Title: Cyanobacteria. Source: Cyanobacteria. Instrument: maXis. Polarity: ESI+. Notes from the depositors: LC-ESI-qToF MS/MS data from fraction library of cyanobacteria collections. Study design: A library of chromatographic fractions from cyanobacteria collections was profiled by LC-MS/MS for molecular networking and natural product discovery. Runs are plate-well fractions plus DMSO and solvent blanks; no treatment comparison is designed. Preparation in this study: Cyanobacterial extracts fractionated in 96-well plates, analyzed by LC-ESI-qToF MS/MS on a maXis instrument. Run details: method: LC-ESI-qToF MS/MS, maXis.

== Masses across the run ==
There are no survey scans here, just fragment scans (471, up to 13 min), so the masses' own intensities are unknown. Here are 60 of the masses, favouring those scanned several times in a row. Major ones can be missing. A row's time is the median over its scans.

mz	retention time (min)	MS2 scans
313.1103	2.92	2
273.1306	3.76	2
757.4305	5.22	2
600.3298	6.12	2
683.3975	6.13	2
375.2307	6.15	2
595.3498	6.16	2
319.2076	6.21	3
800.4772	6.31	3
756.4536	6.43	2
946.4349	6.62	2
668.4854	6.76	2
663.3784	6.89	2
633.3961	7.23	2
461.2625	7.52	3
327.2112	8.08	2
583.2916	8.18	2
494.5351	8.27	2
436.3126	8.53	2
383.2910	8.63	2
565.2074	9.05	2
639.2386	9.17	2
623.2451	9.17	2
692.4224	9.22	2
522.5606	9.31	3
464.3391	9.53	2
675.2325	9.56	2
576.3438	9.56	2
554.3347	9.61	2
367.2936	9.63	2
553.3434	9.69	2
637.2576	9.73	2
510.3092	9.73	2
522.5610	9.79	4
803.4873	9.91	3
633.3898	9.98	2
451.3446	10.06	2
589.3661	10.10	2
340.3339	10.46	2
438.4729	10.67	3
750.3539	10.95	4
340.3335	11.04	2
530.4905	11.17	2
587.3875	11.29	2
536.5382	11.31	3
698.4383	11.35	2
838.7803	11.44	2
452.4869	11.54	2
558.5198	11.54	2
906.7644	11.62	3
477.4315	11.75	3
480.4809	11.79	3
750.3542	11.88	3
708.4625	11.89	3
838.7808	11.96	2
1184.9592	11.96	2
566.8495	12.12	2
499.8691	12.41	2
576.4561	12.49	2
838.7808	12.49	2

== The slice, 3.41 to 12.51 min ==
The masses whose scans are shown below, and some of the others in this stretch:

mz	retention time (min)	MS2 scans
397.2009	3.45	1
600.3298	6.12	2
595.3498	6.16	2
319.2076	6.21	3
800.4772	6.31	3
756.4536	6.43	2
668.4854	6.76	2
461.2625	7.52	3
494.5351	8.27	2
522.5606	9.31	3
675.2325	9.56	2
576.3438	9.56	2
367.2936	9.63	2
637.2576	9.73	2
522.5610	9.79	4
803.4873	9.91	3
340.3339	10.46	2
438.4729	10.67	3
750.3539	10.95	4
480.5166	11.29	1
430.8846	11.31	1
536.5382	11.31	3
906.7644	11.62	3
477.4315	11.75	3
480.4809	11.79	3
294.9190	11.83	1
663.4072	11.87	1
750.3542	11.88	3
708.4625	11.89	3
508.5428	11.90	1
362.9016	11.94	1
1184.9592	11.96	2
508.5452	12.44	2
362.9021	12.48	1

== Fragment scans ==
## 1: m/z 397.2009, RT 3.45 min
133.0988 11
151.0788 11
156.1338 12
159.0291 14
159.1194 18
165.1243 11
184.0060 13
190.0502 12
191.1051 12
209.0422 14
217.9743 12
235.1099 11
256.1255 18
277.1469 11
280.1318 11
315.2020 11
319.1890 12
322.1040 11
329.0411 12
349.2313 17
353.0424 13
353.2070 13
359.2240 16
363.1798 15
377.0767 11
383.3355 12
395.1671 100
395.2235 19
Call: Best ion formula, uncertain: C22H30NaO5+. This ion alone may not settle the call.

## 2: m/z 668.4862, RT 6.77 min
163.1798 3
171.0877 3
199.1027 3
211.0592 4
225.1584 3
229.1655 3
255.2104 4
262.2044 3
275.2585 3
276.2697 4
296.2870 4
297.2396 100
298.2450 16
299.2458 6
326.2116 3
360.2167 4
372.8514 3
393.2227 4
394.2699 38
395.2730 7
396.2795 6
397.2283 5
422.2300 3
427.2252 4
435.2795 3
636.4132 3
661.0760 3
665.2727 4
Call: Best ion formula, uncertain: C34H71NO9P+. Confidence 0.55.
Annotated peaks: 394.2699 = C19H41NO5P+; 297.2396 = C18H33O3+

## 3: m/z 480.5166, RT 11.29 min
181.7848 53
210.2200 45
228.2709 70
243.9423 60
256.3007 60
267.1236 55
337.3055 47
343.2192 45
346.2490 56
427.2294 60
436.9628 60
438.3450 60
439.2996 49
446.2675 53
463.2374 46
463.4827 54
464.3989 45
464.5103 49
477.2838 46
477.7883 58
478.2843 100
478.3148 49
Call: Best ion formula, uncertain: C32H66NO+. This scan alone may not settle the call.

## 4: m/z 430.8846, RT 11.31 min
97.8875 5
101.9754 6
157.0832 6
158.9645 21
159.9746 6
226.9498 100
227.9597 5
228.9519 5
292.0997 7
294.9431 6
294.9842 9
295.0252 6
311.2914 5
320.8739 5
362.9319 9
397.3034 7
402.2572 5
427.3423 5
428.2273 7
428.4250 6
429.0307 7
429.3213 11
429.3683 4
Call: Likely inorganic or metal-containing ion. Confidence 0.80.

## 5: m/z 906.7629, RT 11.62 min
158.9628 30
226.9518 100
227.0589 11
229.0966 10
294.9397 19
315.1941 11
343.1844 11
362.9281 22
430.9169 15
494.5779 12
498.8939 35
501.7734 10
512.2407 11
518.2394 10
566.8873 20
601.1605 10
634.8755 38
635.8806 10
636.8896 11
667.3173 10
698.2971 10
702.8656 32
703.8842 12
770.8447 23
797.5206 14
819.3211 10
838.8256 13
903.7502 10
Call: Best ion formula, uncertain: C56H101NNaO6+. This ion alone may not settle the call. Some main peaks are unassigned, so the spectrum may be mixed.

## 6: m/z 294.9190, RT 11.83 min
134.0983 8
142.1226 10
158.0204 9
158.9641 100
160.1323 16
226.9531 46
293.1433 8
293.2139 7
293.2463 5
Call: Likely inorganic or metal-containing ion. Confidence 0.80.

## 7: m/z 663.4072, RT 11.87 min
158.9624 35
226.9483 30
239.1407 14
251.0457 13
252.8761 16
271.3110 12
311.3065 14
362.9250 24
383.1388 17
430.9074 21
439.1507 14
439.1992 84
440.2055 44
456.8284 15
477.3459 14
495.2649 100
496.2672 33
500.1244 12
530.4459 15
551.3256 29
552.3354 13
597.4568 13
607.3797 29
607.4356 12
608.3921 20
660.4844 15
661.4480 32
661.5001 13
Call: Best ion formula, uncertain: C42H56NaO5+. The call may need more than this one scan. Some main peaks are unassigned, so the spectrum may be mixed.

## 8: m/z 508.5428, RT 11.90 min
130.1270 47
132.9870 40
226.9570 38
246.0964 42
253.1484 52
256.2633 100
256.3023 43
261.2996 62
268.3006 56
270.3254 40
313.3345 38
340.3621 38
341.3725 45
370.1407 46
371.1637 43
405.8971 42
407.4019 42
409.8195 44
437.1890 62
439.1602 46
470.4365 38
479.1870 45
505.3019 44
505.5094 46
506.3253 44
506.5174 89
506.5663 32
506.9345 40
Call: Best ion formula, uncertain: C34H70NO+. This scan alone may not settle the call.

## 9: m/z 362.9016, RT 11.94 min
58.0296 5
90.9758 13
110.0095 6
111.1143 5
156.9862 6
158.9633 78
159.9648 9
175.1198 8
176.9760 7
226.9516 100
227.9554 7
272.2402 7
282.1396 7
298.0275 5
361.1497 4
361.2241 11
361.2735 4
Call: Likely inorganic or metal-containing ion. Confidence 0.80.

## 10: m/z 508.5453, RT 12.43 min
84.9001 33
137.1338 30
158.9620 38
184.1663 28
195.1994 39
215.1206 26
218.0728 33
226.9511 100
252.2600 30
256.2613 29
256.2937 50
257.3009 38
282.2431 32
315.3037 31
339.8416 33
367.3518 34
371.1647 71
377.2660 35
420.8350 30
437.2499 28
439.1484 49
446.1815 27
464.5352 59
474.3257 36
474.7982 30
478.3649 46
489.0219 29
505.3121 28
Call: Best ion formula, uncertain: C34H70NO+. This scan alone may not settle the call.

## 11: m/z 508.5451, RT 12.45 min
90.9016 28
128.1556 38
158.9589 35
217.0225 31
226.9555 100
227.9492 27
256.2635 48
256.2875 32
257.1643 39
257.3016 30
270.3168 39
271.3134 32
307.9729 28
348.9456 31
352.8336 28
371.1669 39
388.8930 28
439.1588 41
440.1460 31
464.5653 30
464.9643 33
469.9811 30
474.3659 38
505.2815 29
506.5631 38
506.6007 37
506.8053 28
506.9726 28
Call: Best ion formula, uncertain: C34H70NO+. This scan alone may not settle the call.

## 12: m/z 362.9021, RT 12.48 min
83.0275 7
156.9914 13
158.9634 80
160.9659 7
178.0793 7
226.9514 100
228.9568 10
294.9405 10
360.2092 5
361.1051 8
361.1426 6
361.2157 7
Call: Likely inorganic or metal-containing ion. Confidence 0.80.

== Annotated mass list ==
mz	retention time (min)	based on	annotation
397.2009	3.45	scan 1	tentatively C22H30NaO5+
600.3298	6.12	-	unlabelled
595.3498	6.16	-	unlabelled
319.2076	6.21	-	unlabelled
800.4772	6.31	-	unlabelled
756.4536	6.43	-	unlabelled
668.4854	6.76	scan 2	tentatively C34H71NO9P+
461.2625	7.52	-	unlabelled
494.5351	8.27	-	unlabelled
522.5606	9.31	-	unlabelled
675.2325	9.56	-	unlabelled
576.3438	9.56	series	likely a PEG-type polymer or detergent, in a series 44.026 Da apart in neutral mass
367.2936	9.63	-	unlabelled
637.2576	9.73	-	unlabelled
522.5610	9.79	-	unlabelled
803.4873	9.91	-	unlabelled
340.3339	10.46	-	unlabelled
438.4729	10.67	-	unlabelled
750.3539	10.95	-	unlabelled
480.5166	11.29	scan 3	tentatively C32H66NO+
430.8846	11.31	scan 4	probably an inorganic or metal-containing ion
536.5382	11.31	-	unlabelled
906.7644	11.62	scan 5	tentatively C56H101NNaO6+ (the spectrum may be mixed)
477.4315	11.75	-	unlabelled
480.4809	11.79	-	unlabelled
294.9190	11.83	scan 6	probably an inorganic or metal-containing ion
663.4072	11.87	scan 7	tentatively C42H56NaO5+ (the spectrum may be mixed)
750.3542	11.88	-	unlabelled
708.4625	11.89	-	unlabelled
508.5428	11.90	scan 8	tentatively C34H70NO+
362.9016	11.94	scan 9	probably an inorganic or metal-containing ion
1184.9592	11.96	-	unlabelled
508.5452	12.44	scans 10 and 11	tentatively C34H70NO+
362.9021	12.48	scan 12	probably an inorganic or metal-containing ion